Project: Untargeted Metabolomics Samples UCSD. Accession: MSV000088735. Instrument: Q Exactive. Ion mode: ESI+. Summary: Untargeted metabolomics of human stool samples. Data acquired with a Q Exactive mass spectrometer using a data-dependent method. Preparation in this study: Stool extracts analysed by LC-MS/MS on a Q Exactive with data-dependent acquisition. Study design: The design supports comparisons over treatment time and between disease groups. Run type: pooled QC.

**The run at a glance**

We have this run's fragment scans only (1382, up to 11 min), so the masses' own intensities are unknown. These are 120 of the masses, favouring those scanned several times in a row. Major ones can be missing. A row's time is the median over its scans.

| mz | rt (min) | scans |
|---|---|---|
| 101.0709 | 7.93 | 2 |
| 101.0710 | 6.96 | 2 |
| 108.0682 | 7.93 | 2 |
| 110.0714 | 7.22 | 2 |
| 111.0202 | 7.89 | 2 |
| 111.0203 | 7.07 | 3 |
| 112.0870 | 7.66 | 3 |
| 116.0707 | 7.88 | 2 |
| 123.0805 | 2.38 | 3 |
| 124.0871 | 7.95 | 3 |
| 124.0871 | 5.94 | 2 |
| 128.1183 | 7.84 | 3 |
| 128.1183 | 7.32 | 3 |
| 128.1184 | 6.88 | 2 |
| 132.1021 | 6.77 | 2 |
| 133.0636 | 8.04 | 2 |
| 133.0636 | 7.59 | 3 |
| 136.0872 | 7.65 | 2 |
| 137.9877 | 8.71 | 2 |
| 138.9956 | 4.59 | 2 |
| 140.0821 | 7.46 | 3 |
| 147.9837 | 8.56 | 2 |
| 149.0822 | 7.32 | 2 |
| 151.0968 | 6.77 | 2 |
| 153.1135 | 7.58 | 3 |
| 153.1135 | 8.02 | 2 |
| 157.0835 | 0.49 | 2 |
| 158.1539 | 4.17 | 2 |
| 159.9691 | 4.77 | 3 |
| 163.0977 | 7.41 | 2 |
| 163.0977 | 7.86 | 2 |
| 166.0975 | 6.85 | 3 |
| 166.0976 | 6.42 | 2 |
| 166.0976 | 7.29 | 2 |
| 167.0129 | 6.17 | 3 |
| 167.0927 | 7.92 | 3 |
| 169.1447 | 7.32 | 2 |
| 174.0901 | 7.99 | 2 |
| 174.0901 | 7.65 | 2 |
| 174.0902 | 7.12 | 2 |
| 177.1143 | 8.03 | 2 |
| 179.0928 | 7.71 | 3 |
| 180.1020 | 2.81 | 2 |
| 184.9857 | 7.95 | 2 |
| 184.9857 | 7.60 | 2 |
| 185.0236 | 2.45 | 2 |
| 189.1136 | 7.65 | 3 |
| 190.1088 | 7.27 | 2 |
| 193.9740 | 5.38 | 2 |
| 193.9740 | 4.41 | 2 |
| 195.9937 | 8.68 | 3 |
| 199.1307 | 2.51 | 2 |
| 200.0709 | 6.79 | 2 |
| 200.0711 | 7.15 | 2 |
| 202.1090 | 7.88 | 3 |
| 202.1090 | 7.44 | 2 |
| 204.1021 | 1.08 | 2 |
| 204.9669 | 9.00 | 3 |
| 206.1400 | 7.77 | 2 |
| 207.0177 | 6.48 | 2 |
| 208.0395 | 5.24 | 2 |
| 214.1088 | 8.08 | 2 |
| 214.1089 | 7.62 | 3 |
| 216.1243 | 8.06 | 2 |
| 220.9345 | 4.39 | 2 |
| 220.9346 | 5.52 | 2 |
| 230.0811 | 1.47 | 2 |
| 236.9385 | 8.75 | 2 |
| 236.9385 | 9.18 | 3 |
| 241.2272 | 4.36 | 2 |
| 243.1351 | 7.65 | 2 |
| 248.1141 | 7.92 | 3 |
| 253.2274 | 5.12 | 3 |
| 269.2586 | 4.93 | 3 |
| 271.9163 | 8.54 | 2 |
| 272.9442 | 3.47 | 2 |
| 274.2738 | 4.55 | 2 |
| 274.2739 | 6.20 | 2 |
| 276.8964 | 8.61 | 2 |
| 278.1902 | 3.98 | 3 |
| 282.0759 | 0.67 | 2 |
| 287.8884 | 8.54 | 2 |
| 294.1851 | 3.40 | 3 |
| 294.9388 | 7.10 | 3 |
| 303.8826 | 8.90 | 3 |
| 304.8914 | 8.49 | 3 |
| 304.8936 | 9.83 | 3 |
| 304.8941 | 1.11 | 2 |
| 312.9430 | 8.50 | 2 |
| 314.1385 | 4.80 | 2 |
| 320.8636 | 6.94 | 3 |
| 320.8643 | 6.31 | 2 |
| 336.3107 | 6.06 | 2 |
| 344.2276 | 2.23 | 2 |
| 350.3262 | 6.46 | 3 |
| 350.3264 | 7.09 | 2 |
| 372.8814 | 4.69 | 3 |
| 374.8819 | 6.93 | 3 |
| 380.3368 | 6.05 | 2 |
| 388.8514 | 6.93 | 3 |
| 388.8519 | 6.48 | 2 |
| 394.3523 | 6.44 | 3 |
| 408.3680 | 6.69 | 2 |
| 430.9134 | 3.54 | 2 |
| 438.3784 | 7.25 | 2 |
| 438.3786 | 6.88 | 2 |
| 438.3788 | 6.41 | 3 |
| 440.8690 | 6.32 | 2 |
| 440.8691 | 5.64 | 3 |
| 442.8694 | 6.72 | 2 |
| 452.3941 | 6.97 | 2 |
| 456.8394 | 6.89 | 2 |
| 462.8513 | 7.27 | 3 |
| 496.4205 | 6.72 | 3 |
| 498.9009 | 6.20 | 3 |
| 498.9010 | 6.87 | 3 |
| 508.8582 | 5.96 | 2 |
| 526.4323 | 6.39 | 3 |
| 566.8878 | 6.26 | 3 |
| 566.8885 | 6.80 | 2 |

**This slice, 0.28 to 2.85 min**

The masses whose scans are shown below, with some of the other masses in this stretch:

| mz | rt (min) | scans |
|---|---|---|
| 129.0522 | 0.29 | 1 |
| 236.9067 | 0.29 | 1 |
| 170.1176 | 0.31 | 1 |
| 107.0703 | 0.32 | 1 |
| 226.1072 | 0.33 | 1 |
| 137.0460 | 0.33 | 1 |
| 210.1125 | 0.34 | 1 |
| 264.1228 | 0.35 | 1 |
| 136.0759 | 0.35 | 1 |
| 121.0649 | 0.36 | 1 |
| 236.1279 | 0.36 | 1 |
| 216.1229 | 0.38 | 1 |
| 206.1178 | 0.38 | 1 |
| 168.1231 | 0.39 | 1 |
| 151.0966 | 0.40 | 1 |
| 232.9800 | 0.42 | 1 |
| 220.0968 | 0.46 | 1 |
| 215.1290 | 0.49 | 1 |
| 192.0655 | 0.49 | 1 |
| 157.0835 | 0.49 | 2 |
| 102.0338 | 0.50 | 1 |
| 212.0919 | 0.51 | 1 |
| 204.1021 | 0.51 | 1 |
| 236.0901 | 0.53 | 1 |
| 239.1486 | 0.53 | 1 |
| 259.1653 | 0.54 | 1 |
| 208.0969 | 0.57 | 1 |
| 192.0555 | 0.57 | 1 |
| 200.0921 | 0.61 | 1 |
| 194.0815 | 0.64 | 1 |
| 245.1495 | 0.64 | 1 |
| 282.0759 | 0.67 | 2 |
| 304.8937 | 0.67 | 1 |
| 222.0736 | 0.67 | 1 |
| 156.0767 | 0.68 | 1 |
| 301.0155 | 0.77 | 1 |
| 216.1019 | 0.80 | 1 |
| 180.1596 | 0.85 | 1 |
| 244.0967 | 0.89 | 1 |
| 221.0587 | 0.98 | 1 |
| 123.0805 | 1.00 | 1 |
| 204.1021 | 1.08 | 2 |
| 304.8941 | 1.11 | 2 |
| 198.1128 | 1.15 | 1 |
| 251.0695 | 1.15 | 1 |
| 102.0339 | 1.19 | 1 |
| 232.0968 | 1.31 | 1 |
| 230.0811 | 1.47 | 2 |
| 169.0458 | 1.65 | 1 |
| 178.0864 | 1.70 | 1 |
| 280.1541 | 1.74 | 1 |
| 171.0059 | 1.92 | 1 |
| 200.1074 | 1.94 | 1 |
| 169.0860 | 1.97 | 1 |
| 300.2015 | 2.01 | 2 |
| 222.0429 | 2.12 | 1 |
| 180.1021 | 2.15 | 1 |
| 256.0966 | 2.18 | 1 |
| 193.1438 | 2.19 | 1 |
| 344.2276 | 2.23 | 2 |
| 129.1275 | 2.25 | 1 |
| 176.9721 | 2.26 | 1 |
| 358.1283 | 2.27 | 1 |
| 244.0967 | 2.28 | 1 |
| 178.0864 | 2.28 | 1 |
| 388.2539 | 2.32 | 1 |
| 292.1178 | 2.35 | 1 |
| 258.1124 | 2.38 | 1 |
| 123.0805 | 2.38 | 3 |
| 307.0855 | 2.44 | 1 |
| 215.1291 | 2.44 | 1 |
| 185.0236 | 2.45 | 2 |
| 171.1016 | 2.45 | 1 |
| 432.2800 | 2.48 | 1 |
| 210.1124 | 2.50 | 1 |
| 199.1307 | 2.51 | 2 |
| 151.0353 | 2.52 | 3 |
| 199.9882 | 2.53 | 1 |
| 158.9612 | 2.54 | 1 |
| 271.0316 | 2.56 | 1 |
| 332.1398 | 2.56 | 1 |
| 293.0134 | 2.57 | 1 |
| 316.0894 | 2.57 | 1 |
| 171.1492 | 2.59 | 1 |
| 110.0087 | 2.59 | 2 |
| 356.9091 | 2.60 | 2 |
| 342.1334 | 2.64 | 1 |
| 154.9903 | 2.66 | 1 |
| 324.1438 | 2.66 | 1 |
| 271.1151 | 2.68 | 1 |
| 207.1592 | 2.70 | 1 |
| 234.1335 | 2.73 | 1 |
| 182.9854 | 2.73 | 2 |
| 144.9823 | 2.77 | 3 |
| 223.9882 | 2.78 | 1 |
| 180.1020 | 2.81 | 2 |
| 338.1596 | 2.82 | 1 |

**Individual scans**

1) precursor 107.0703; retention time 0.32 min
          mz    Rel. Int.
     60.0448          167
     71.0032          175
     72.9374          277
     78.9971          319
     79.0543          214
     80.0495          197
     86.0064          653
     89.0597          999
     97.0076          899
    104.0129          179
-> Ion C4H11O3+, likely [M+H]+ of C4H10O3; structure open. Some main peaks are unassigned, so the spectrum may be mixed.

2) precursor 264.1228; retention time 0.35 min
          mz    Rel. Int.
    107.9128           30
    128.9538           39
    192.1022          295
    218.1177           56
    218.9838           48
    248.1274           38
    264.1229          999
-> Ion formula C14H18NO4+; adduct and structure open.
Assigned peaks: 264.1229 C14H18NO4+ precursor; 218.1177 C13H16NO2+ (CH2O2 lost); 192.1022 C11H14NO2+ (C3H4O2 lost)

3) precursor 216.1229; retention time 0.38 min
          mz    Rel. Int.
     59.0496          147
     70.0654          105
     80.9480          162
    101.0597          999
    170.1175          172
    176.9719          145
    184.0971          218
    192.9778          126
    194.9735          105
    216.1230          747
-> Tentatively 1-(4-methoxy-4-oxobutyl)pyrrolidine-2-carboxylic acid, COC(=O)CCCN1CCCC1C(=O)O (C10H17NO4, [M+H]+).
Candidates for C10H17NO4 [M+H]+, with the chance of each: 1-(4-methoxy-4-oxobutyl)pyrrolidine-2-carboxylic acid, COC(=O)CCCN1CCCC1C(=O)O (0.61); something else (0.39)
Assigned peaks: 216.1230 C10H18NO4+ precursor; 184.0971 C9H14NO3+ (CH4O lost); 170.1175 C9H16NO2+ (CH2O2 lost); 101.0597 C5H9O2+ (C5H9NO2 lost); 70.0654 C4H8N+ (C6H10O4 lost); 59.0496 C3H7O+ (C7H11NO3 lost)

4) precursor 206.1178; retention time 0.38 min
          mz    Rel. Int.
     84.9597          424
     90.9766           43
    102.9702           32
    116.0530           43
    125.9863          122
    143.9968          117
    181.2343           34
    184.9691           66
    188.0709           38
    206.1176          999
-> Best ion formula, uncertain: C12H16NO2+. Another ion of the same compound would help confirm this.

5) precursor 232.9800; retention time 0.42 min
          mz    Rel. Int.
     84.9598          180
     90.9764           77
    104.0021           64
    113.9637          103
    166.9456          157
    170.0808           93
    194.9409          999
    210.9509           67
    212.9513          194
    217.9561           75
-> Reads as inorganic or metal-containing ion.

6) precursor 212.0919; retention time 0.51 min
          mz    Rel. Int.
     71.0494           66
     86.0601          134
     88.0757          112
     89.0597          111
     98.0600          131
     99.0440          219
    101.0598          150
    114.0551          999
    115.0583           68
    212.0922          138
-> Ion formula C10H14NO4+; adduct and structure open.
Assigned peaks: 212.0922 C10H14NO4+ precursor; 114.0551 C5H8NO2+ (C5H6O2 lost); 101.0598 C5H9O2+ (C5H5NO2 lost); 99.0440 C5H7O2+ (C5H7NO2 lost); 98.0600 C5H8NO+ (C5H6O3 lost); 89.0597 C4H9O2+ (C6H5NO2 lost); 88.0757 C4H10NO+ (C6H4O3 lost); 86.0601 C4H8NO+ (C6H6O3 lost); 71.0494 C4H7O+ (C6H7NO3 lost)

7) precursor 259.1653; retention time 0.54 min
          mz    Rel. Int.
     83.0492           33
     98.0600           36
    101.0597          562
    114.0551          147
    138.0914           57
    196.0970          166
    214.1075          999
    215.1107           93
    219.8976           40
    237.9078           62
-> Ion formula C12H23N2O4+; adduct and structure open.
Assigned peaks: 214.1075 C10H16NO4+ (C2H7N lost); 196.0970 C10H14NO3+; 138.0914 C8H12NO+ (C4H11NO3 lost); 114.0551 C5H8NO2+ (C7H15NO2 lost); 101.0597 C5H9O2+ (C7H14N2O2 lost)

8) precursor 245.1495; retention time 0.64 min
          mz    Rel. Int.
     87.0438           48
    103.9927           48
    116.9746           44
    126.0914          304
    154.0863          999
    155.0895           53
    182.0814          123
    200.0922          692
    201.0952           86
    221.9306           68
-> Ion formula C11H21N2O4+; adduct and structure open.
Assigned peaks: 200.0922 C9H14NO4+ (C2H7N lost); 182.0814 C9H12NO3+; 154.0863 C8H12NO2+ (C3H9NO2 lost); 126.0914 C7H12NO+ (C4H9NO3 lost); 87.0438 C4H7O2+ (C7H14N2O2 lost)

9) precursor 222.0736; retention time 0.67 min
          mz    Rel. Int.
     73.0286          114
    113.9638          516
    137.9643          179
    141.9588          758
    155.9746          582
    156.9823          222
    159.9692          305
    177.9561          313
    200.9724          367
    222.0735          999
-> Reads as inorganic or metal-containing ion.

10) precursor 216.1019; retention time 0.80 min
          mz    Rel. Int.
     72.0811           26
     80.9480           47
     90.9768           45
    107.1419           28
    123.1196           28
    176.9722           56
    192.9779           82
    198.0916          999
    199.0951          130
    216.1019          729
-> Ion C13H14NO2+, likely [M+H]+ of C13H13NO2; structure open.
Assigned peaks: 216.1019 C13H14NO2+ precursor; 198.0916 C13H12NO+ (H2O lost)

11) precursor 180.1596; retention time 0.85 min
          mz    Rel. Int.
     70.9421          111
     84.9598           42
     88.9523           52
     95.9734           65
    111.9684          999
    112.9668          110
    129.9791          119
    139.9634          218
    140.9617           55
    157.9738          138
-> Reads as inorganic or metal-containing ion.

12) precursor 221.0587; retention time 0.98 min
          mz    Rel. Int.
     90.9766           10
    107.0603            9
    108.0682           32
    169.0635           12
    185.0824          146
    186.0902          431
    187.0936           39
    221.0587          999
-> Ion C10H10ClN4+, likely [M+H]+ of C10H9ClN4; structure open.
Candidates for C10H9ClN4 [M+H]+, with the chance of each: 4-N-(6-chloropyridazin-3-yl)benzene-1,4-diamine, Nc1ccc(Nc2ccc(Cl)nn2)cc1 (0.26); 4-N-(5-chloropyrimidin-2-yl)benzene-1,4-diamine, Nc1ccc(Nc2ncc(Cl)cn2)cc1 (0.04); Nc1ccc(Nc2nccc(Cl)n2)cc1 (in silico) (0.03); something else (0.67)
Assigned peaks: 221.0587 C10H10ClN4+ precursor; 186.0902 C10H10N4+•; 185.0824 C10H9N4+ (HCl lost)

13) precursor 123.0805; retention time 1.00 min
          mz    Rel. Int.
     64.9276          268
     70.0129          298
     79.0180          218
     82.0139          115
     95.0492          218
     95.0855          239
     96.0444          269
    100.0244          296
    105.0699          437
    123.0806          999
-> Ion formula C8H11O+; adduct and structure open.

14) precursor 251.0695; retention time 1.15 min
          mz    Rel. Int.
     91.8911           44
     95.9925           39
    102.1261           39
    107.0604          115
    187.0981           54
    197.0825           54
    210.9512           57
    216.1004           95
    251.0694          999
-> Best ion formula, uncertain: C11H12ClN4O+.
Candidates for C11H11ClN4O [M+H]+, with the chance of each: Cc1cc(C)nc(-n2nc(C)c(C=O)c2Cl)n1 (0.14); something else (0.86)
Assigned peaks: 251.0694 C11H12ClN4O+ precursor; 216.1004 C11H12N4O+•; 197.0825 C11H9N4+; 187.0981 C10H11N4+ (CHClO lost); 107.0604 C6H7N2+ (C5H5ClN2O lost)

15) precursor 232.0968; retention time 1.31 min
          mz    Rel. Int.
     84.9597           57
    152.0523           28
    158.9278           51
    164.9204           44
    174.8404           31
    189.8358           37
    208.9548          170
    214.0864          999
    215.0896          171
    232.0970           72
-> Ion C13H14NO3+, likely [M+H]+ of C13H13NO3; structure open.
Assigned peaks: 232.0970 C13H14NO3+ precursor; 214.0864 C13H12NO2+ (H2O lost)

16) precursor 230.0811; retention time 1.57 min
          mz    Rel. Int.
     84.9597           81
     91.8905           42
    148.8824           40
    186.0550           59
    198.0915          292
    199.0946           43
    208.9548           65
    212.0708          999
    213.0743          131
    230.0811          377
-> Ion C13H12NO3+, likely [M+H]+ of C13H11NO3; structure open.
Assigned peaks: 230.0811 C13H12NO3+ precursor; 212.0708 C13H10NO2+ (H2O lost); 186.0550 C11H8NO2+ (C2H4O lost)

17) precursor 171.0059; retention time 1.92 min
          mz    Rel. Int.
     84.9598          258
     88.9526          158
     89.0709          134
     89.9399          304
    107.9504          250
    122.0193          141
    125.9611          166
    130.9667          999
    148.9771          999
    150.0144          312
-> Reads as inorganic or metal-containing ion.

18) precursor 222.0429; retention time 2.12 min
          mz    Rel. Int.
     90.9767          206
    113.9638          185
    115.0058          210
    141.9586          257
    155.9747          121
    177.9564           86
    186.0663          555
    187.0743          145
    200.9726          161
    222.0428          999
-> Best ion formula, uncertain: C10H9ClN3O+.

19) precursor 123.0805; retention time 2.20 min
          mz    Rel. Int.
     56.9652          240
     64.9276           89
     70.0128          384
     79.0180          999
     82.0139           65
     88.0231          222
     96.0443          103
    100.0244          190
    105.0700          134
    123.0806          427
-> Ion C8H11O+, likely [M+H]+ of C8H10O; structure open.

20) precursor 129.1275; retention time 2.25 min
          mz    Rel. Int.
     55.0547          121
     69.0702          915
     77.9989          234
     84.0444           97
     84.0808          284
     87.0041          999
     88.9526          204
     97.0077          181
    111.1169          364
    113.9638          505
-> Losses from the precursor: H2O to 111.1169. Low-mass fragments fit 111.1169 C8H15+, 84.0808 C5H10N+, 69.0702 C5H9+, 55.0547 C4H7+. No confident formula. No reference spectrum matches.

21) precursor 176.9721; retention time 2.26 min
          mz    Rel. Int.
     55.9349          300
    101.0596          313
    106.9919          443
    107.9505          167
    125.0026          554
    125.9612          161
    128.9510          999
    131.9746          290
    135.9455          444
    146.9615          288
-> Reads as inorganic or metal-containing ion.

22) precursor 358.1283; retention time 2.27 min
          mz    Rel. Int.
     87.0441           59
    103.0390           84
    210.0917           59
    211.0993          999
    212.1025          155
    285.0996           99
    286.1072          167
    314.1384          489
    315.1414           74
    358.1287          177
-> Losses from the precursor: CO2 to 314.1384. Low-mass fragments fit 103.0390 C4H7O3+, 87.0441 C4H7O2+. No confident formula. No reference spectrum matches.

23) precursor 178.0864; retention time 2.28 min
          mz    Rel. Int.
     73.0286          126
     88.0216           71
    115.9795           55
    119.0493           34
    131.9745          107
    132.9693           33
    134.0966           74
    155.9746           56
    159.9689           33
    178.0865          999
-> Best ion formula, uncertain: C10H12NO2+. A better scan would help confirm this.

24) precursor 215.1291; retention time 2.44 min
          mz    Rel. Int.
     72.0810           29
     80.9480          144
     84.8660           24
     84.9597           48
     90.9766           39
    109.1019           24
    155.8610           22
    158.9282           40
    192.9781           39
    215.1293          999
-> Reads as inorganic or metal-containing ion.

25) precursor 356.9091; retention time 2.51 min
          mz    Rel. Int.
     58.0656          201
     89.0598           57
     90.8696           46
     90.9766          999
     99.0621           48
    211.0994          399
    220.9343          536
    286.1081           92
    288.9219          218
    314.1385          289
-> Low-mass fragments fit 89.0598 C4H9O2+, 58.0656 C3H8N+. No confident formula. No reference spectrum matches.

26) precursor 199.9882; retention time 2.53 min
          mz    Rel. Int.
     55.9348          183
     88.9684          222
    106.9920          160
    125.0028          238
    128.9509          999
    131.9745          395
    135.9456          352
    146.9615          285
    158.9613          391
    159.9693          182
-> Reads as inorganic or metal-containing ion.

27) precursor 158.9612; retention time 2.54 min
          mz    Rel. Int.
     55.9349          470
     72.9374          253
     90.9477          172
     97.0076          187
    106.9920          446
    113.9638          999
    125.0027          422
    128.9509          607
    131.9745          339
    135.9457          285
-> Reads as inorganic or metal-containing ion.

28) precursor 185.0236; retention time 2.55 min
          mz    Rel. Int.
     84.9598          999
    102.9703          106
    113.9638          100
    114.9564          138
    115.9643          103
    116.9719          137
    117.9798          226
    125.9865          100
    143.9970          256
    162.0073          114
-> Reads as inorganic or metal-containing ion.

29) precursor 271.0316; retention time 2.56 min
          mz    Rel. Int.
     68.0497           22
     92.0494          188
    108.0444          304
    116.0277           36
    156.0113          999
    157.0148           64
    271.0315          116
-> [M+H]+ of sulfamethizole (C9H10N4O2S2); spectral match. Cc1nnc(NS(=O)(=O)c2ccc(N)cc2)s1. Belongs to Benzenoids > Benzene and substituted derivatives.
Assigned peaks: 271.0315 C9H11N4O2S2+ precursor; 156.0113 C6H6NO2S+ (C3H5N3S lost); 116.0277 C3H6N3S+ (C6H5NO2S lost); 108.0444 C6H6NO+ (C3H5N3OS2 lost); 92.0494 C6H6N+ (C3H5N3O2S2 lost)

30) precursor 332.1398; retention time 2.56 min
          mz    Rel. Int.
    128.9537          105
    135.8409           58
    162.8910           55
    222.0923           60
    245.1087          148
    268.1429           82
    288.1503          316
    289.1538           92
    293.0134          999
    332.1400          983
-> Ion C17H19FN3O3+, likely [M+H]+ of C17H18FN3O3; structure open.

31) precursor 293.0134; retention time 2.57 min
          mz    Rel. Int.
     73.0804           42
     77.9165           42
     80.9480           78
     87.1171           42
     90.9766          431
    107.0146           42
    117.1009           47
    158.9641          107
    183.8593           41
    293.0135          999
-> Comes out with scan 29, and the two masses fit one molecule, C9H10N4O2S2, as [M+H]+ there and [M+Na]+ here. That would make the ion C9H10N4NaO2S2+.

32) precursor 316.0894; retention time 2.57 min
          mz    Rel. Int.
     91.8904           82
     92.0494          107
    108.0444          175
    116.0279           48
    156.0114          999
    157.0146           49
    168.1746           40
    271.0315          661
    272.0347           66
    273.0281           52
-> Losses from the precursor: C2H7N to 271.0315. Low-mass fragments fit 108.0444 C6H6NO+, 92.0494 C6H6N+. No confident formula. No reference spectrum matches.

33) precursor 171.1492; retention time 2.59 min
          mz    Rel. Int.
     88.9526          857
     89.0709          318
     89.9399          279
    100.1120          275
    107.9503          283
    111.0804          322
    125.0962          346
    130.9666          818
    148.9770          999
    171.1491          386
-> Best ion formula, uncertain: C9H19N2O+. Some main peaks are unassigned, so the spectrum may be mixed.

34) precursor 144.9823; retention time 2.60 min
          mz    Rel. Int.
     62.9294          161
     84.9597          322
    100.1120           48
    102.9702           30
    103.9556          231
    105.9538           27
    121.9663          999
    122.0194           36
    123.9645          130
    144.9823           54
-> Reads as inorganic or metal-containing ion.

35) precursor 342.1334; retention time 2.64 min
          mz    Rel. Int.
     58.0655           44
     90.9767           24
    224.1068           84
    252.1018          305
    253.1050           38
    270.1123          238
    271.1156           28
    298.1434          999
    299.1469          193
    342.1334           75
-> Losses from the precursor: CO2 to 298.1434. Ranked ion formulas (unconfirmed): C19H20NO5+, score 0.94. If C19H20NO5+: assigned ions: 298.1434 C18H20NO3+, 270.1123 C16H16NO3+, 252.1018 C16H14NO2+, 224.1068 C15H14NO+, 58.0655 C3H8N+. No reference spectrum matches.

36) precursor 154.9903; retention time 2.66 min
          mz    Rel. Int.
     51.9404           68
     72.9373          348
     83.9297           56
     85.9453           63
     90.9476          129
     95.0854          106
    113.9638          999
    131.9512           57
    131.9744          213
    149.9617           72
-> Reads as inorganic or metal-containing ion.

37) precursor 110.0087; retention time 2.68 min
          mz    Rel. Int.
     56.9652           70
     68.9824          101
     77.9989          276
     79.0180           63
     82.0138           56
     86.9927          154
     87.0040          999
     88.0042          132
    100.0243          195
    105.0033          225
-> Likely magnesium adduct ion: MgC3H4NO2+.

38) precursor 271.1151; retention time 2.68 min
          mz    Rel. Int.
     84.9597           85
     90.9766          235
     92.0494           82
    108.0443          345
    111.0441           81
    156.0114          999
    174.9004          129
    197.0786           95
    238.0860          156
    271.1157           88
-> Low-mass fragments fit 108.0443 C6H6NO+, 92.0494 C6H6N+. No confident formula. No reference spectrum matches.

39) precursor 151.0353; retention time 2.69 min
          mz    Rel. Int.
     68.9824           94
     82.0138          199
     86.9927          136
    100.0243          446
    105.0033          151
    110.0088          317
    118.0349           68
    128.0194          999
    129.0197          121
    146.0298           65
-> Likely magnesium adduct ion: MgC5H7N2O2+.

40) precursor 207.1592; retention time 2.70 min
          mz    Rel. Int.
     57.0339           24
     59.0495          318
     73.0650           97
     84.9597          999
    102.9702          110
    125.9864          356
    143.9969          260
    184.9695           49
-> Ion C10H23O4+, likely [M+H]+ of C10H22O4; structure open. Some main peaks are unassigned, so the spectrum may be mixed.

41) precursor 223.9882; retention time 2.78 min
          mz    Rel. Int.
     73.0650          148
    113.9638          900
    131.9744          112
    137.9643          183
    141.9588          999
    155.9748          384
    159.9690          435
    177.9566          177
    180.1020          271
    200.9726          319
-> Reads as inorganic or metal-containing ion.

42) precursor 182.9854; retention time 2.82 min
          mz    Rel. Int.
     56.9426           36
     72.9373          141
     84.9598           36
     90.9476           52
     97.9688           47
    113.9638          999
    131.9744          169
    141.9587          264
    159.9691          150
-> Reads as inorganic or metal-containing ion.

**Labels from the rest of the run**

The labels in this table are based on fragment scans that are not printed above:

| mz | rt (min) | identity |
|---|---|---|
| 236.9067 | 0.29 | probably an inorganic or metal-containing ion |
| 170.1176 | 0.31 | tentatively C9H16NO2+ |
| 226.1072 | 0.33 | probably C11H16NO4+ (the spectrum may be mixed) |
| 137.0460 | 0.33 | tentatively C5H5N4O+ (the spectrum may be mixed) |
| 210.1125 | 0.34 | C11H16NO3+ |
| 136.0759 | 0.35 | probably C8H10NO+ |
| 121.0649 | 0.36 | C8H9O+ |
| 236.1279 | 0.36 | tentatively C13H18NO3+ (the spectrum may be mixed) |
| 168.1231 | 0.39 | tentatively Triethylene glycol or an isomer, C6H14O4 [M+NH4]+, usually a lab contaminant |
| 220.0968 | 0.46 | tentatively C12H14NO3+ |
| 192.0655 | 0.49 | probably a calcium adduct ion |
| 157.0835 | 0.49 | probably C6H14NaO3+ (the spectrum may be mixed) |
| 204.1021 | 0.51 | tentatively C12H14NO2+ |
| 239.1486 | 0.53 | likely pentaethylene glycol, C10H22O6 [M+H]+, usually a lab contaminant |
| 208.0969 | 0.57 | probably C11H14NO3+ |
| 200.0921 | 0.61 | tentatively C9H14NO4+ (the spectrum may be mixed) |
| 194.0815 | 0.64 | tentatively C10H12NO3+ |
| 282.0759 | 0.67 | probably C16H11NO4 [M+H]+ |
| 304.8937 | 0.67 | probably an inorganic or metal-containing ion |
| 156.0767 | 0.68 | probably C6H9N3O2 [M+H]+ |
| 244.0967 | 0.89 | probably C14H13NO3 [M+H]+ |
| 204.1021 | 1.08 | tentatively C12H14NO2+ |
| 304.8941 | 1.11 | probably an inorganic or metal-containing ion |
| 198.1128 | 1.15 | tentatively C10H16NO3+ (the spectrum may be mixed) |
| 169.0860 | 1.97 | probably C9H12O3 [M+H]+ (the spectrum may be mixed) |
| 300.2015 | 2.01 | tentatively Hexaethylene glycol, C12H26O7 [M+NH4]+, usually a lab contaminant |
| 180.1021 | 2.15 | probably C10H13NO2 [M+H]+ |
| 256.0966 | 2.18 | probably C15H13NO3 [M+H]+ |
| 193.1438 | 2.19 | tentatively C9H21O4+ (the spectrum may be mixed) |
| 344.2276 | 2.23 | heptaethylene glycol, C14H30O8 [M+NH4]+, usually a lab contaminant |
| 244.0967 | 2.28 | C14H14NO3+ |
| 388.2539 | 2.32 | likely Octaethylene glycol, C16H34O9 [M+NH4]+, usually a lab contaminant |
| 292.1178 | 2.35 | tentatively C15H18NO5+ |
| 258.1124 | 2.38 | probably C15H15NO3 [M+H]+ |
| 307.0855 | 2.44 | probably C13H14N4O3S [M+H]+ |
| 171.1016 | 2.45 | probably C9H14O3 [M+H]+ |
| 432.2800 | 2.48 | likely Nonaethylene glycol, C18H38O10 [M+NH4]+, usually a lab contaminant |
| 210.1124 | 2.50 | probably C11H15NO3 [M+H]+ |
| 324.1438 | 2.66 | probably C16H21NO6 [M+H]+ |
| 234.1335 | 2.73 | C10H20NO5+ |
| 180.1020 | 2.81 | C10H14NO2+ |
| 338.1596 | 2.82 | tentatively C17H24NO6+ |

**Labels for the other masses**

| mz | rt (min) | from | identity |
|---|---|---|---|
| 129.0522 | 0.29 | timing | probably [M+Na]+ of the molecule that gives 107.0703 (C4H10O3) |
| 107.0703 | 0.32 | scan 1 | probably C4H10O3 [M+H]+ (the spectrum may be mixed) |
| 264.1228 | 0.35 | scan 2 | C14H18NO4+ |
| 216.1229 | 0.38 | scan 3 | tentatively 1-(4-methoxy-4-oxobutyl)pyrrolidine-2-carboxylic acid, C10H17NO4 [M+H]+ |
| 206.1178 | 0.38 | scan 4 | tentatively C12H16NO2+ |
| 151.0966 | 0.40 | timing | probably [M+H]+ of the molecule that gives 168.1231 (tentatively Triethylene glycol or an isomer), usually a lab contaminant |
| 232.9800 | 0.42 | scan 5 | probably an inorganic or metal-containing ion |
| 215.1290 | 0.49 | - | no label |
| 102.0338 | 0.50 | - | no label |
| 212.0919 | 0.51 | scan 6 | C10H14NO4+ |
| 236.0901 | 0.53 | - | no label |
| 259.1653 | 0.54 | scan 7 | C12H23N2O4+ |
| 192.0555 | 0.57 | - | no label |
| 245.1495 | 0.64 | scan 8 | C11H21N2O4+ |
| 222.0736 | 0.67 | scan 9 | probably an inorganic or metal-containing ion |
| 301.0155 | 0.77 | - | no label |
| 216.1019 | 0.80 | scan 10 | probably C13H13NO2 [M+H]+ |
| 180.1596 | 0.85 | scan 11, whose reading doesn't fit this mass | no label |
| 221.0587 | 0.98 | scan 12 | probably C10H9ClN4 [M+H]+ |
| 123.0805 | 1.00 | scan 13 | probably C8H11O+ |
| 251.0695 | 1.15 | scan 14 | tentatively C11H12ClN4O+ |
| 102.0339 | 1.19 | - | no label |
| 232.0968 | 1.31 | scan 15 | probably C13H13NO3 [M+H]+ |
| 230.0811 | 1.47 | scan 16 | probably C13H11NO3 [M+H]+ |
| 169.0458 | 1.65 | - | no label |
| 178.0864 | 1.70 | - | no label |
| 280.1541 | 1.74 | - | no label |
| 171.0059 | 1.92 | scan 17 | probably an inorganic or metal-containing ion |
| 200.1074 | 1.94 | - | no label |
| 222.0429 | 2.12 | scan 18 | tentatively C10H9ClN3O+ |
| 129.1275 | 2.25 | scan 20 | no label |
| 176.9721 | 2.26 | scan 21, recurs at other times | probably an inorganic or metal-containing ion (perhaps background, or a peak's tail) |
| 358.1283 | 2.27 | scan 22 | no label |
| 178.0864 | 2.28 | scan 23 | tentatively C10H12NO2+ |
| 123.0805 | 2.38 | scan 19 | probably C8H10O [M+H]+ |
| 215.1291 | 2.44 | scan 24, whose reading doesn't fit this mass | no label |
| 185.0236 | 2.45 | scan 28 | probably an inorganic or metal-containing ion |
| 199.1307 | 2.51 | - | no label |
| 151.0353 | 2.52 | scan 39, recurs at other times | probably a magnesium adduct ion (perhaps background, or a peak's tail) |
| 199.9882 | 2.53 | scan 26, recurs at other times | probably an inorganic or metal-containing ion (perhaps background, or a peak's tail) |
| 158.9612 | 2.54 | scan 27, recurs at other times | probably an inorganic or metal-containing ion (perhaps background, or a peak's tail) |
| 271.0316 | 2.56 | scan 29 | putatively sulfamethizole, C9H10N4O2S2 [M+H]+, often an added standard |
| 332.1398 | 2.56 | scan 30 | probably C17H18FN3O3 [M+H]+ |
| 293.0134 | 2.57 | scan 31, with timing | probably [M+Na]+ of the molecule that gives 271.0316 (putatively sulfamethizole), often an added standard |
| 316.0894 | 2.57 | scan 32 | no label |
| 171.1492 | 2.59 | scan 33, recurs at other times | tentatively C9H19N2O+ (the spectrum may be mixed) (perhaps background, or a peak's tail) |
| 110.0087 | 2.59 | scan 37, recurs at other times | probably a magnesium adduct ion (perhaps background, or a peak's tail) |
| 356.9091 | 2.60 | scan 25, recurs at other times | no label (perhaps background, or a peak's tail) |
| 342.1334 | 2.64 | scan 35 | no label |
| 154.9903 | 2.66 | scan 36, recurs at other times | probably an inorganic or metal-containing ion (perhaps background, or a peak's tail) |
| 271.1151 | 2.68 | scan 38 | no label |
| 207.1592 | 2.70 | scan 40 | probably C10H22O4 [M+H]+ (the spectrum may be mixed) |
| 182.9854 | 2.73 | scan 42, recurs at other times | probably an inorganic or metal-containing ion (perhaps background, or a peak's tail) |
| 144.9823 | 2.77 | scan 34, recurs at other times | probably an inorganic or metal-containing ion (perhaps background, or a peak's tail) |
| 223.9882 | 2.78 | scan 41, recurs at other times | probably an inorganic or metal-containing ion (perhaps background, or a peak's tail) |

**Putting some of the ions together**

- At 0.32 min, 2 masses probably come from one molecule, C4H10O3: 107.0703 [M+H]+ and 129.0522 [M+Na]+.
- At 0.39 min, 2 masses probably come from one molecule, tentatively Triethylene glycol or an isomer (C6H14O4), usually a lab contaminant: 168.1231 [M+NH4]+ and 151.0966 [M+H]+.
- At 2.56 min, 2 masses probably come from one molecule, putatively sulfamethizole (C9H10N4O2S2), often an added standard: 271.0316 [M+H]+ and 293.0134 [M+Na]+.